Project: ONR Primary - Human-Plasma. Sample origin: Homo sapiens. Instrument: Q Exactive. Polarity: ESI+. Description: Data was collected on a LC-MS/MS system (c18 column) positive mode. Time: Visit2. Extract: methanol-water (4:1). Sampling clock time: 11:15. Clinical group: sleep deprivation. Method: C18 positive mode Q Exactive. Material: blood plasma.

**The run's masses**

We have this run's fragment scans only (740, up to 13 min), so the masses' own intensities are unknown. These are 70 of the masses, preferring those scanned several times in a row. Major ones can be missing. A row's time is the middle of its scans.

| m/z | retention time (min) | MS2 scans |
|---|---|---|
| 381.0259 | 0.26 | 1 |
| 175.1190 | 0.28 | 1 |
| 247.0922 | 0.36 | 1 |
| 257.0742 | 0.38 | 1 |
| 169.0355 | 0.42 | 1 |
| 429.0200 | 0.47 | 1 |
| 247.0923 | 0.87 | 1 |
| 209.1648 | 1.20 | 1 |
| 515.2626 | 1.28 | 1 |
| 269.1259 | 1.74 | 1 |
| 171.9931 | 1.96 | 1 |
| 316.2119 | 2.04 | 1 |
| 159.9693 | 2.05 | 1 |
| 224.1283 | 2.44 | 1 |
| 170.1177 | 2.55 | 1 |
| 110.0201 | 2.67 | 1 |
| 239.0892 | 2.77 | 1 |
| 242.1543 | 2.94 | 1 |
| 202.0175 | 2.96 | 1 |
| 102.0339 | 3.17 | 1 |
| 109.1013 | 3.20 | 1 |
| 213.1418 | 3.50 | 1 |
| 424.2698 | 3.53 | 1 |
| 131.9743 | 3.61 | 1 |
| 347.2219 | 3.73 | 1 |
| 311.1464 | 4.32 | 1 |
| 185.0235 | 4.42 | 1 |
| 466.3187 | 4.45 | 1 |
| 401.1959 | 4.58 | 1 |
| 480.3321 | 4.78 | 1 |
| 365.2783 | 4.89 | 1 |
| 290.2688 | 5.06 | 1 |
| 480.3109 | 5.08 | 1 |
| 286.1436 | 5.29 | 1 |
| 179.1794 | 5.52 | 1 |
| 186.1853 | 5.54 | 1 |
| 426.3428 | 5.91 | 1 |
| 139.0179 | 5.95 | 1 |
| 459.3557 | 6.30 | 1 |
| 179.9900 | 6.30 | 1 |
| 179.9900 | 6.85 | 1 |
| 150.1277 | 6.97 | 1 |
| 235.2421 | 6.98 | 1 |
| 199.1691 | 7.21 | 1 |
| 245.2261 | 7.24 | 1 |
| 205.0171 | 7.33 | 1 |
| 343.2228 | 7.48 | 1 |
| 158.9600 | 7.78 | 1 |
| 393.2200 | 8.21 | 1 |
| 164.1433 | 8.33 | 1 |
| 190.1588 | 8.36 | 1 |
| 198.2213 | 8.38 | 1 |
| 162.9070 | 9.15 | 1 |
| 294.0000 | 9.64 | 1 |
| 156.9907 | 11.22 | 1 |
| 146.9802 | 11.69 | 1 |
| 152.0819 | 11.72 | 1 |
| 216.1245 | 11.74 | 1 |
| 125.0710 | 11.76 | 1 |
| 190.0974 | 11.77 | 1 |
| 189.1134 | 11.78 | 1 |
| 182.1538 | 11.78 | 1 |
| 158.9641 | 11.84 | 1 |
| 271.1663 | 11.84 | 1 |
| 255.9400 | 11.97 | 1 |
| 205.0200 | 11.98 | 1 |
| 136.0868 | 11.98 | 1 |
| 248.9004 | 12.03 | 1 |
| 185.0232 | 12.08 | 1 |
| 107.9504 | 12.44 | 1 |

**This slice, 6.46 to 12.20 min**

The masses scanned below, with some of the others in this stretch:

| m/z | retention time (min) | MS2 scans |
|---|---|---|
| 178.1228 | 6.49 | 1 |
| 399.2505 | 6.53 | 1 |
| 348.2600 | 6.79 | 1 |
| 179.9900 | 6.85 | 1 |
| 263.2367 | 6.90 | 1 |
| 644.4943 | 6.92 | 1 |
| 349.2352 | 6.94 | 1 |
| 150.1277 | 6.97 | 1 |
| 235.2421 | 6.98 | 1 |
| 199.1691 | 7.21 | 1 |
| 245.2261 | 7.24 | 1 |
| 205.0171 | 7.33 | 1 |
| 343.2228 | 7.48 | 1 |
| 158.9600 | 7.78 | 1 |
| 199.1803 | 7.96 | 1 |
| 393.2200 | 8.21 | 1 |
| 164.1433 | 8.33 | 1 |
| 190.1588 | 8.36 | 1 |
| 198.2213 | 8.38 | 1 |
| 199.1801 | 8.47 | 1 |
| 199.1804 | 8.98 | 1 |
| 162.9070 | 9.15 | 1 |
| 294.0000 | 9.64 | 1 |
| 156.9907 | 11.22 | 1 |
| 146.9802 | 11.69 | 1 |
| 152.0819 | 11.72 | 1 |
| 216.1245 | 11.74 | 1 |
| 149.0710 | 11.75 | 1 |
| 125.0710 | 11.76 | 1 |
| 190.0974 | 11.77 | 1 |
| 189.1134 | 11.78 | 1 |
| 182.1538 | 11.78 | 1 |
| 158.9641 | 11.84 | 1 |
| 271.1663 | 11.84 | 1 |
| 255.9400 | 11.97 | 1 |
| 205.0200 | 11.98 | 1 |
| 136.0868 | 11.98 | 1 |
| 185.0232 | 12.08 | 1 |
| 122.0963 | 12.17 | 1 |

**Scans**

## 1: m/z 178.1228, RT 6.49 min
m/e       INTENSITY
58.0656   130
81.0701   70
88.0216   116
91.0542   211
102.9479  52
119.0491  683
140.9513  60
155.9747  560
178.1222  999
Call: The ion is C11H16NO+. (p = 1.00).
Assigned peaks: 58.0656 C3H8N+; 81.0701 C6H9+ loss of C5H7NO; 91.0542 C7H7+ loss of C4H9NO; 119.0491 C8H7O+ loss of C3H9N; 178.1222 C11H16NO+ precursor
Possible structures for C11H16NO [M]+ (probability): trimethyl(phenacyl)azanium, C[N+](C)(C)CC(=O)c1ccccc1 23%; (3-formylphenyl)methyl-trimethylazanium, C[N+](C)(C)Cc1cccc(C=O)c1 18%; (2-formylphenyl)methyl-trimethylazanium, C[N+](C)(C)Cc1ccccc1C=O 17%; (4-formylphenyl)methyl-trimethylazanium, C[N+](C)(C)Cc1ccc(C=O)cc1 4%; something else 38%

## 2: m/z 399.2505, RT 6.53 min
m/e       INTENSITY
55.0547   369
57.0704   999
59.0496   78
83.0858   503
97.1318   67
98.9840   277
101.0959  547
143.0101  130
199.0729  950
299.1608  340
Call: The ion is C18H40O7P+. (p = 1.00). Class: Organic phosphoric acids and derivatives.
Assigned peaks: 55.0547 C4H7+; 57.0704 C4H9+; 59.0496 C3H7O+; 83.0858 C6H11+; 98.9840 H4O4P+; 101.0959 C6H13O+; 143.0101 C2H8O5P+; 199.0729 C6H16O5P+; 299.1608 C12H28O6P+

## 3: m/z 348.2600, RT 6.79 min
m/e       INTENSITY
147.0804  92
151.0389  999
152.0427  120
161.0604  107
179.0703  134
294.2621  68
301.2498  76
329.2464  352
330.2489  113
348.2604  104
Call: Unassigned.

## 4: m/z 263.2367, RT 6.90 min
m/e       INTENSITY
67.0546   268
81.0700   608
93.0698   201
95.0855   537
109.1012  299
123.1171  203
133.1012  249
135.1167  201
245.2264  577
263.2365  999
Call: The ion is C18H31O+. (p = 1.00).
Assigned peaks: 67.0546 C5H7+; 81.0700 C6H9+; 93.0698 C7H9+; 95.0855 C7H11+; 109.1012 C8H13+; 123.1171 C9H15+; 133.1012 C10H13+; 135.1167 C10H15+; 245.2264 C18H29+ loss of H2O; 263.2365 C18H31O+ precursor

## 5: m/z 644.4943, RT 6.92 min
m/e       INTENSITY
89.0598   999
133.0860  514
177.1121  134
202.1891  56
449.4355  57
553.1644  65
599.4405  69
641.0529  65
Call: Likely formula C32H66O11 ([M+NH4]+, ion C32H70NO11+). (p = 0.86).
Assigned peaks: 89.0598 C4H9O2+; 133.0860 C6H13O3+; 177.1121 C8H17O4+; 449.4355 C30H57O2+
Possible structures for C32H66O11 [M+NH4]+ (probability): CCCCCCCCCCCCOCCOCCOCCOCCOCCOCCOCCOCCOCCOCCO 37%; CC(C)CC(C)CC(CC(C)C)OCCOCCOCCOCCOCCOCCOCCOCCOCCOCCO 6%; CCCCCCCCCCC(C)OCCOCCOCCOCCOCCOCCOCCOCCOCCOCCO (in silico) 4%; something else 53%

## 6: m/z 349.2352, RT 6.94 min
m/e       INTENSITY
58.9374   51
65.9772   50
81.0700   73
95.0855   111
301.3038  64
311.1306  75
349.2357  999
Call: Best ion formula, uncertain: C19H34NaO4+. Another ion of the same compound would help confirm this.

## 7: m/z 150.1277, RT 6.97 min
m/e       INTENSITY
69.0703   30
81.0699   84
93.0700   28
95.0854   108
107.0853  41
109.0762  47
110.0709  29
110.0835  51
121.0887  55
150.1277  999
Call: The ion is C10H16N+. (p = 1.00).
Assigned peaks: 69.0703 C5H9+ loss of C5H7N; 81.0699 C6H9+ loss of C4H7N; 93.0700 C7H9+ loss of C3H7N; 95.0854 C7H11+ loss of C3H5N; 107.0853 C8H11+ loss of C2H5N; 121.0887 C8H11N+•; 150.1277 C10H16N+ precursor

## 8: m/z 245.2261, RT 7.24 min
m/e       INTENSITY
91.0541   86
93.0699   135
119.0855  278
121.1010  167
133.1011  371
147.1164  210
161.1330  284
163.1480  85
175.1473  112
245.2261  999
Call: The ion is C18H29+. (p = 1.00).
Assigned peaks: 91.0541 C7H7+; 93.0699 C7H9+; 119.0855 C9H11+; 121.1010 C9H13+; 133.1011 C10H13+; 147.1164 C11H15+ loss of C7H14; 161.1330 C12H17+ loss of C6H12; 163.1480 C12H19+ loss of C6H10; 175.1473 C13H19+ loss of C5H10; 245.2261 C18H29+ precursor

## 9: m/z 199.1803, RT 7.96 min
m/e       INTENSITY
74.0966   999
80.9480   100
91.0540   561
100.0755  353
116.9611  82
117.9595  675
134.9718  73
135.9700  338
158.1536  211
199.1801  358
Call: Likely formula C11H22N2O ([M+H]+, ion C11H23N2O+). (p = 0.94). Class: Organic carbonic acids and derivatives.
Assigned peaks: 74.0966 C4H12N+; 91.0540 C7H7+; 100.0755 C5H10NO+ loss of C6H13N; 158.1536 C9H20NO+ loss of C2H3N; 199.1801 C11H23N2O+ precursor
Possible structures for C11H22N2O [M+H]+ (probability): 3-cyclohexyl-1,1-diethylurea, CCN(CC)C(=O)NC1CCCCC1 38%; something else 62%

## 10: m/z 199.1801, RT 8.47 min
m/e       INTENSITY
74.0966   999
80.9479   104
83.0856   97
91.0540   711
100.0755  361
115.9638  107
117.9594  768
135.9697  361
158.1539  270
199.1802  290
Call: Likely formula C11H22N2O ([M+H]+, ion C11H23N2O+). (p = 0.95).
Assigned peaks: 74.0966 C4H12N+; 83.0856 C6H11+; 91.0540 C7H7+; 100.0755 C5H10NO+ loss of C6H13N; 158.1539 C9H20NO+ loss of C2H3N; 199.1802 C11H23N2O+ precursor
Possible structures for C11H22N2O [M+H]+ (probability): 3-cyclohexyl-1,1-diethylurea, CCN(CC)C(=O)NC1CCCCC1 38%; something else 62%

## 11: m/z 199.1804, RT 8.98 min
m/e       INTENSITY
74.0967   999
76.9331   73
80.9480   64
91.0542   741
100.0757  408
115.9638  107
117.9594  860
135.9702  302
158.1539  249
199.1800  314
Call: Likely formula C11H22N2O ([M+H]+, ion C11H23N2O+). (p = 0.95).
Assigned peaks: 74.0967 C4H12N+; 91.0542 C7H7+; 100.0757 C5H10NO+ loss of C6H13N; 158.1539 C9H20NO+ loss of C2H3N; 199.1800 C11H23N2O+ precursor
Possible structures for C11H22N2O [M+H]+ (probability): 3-cyclohexyl-1,1-diethylurea, CCN(CC)C(=O)NC1CCCCC1 38%; something else 62%

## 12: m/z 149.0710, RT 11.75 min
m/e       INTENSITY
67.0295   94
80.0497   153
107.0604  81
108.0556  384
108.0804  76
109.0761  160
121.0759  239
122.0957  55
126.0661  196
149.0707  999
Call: Best ion formula, uncertain: C8H9N2O+. May be an in-source fragment. (p = 0.77).
Assigned peaks: 67.0295 C3H3N2+ loss of C5H6O; 80.0497 C5H6N+ loss of C3H3NO; 107.0604 C6H7N2+ loss of C2H2O; 121.0759 C7H9N2+ loss of CO; 149.0707 C8H9N2O+ precursor

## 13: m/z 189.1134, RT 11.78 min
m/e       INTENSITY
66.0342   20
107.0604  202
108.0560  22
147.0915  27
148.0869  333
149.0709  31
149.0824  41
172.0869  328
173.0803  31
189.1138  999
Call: The ion is C10H13N4+. May be an in-source fragment. (p = 1.00).
Assigned peaks: 66.0342 C4H4N+; 107.0604 C6H7N2+ loss of C4H6N2; 108.0560 C5H6N3+ loss of C5H7N; 147.0915 C9H11N2+ loss of CH2N2; 148.0869 C8H10N3+ loss of C2H3N; 149.0824 C7H9N4+ loss of C3H4; 172.0869 C10H10N3+ loss of NH3; 189.1138 C10H13N4+ precursor

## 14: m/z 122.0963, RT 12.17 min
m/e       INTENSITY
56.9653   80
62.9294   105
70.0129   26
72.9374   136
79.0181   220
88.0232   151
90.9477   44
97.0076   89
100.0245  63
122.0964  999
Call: Best ion formula, uncertain: C8H12N+. The call may need more than this one scan.

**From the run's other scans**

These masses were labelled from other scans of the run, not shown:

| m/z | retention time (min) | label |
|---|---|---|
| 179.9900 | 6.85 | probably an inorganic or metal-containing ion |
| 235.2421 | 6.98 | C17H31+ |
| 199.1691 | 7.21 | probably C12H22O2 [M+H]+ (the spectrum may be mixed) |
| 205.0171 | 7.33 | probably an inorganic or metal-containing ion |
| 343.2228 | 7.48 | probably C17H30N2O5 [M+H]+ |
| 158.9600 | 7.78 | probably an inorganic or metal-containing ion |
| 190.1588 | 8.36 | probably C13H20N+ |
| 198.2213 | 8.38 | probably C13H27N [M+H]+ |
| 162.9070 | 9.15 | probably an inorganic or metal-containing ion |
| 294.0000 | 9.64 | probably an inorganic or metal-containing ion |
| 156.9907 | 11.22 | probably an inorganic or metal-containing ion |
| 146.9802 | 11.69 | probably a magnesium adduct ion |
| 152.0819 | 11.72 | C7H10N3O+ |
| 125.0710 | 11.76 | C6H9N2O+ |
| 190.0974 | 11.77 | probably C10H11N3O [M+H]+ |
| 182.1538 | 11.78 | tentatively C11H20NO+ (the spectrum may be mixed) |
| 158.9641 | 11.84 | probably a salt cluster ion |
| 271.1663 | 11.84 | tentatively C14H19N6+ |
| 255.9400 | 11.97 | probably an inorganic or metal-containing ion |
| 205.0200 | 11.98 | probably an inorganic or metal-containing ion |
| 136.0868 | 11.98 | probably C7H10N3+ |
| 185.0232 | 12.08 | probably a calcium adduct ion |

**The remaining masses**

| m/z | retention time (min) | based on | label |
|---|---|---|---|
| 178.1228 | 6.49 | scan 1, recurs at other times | C11H16NO+ (perhaps background, or a peak's tail) |
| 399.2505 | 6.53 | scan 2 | C18H40O7P+ |
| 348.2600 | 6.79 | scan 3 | unknown |
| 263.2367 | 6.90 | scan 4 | C18H31O+ |
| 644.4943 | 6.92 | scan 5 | probably C32H66O11 [M+NH4]+ |
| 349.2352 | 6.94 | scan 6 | tentatively C19H34NaO4+ |
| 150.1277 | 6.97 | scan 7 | C10H16N+ |
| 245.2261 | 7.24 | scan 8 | C18H29+ |
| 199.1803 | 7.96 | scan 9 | probably C11H22N2O [M+H]+ |
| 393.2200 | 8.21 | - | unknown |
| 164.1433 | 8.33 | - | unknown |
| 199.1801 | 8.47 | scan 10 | probably C11H22N2O [M+H]+ |
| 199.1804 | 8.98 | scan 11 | probably C11H22N2O [M+H]+ |
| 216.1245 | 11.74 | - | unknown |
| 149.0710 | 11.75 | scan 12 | tentatively C8H9N2O+ |
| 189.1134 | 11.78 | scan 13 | C10H13N4+ |
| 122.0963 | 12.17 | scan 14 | tentatively C8H12N+ |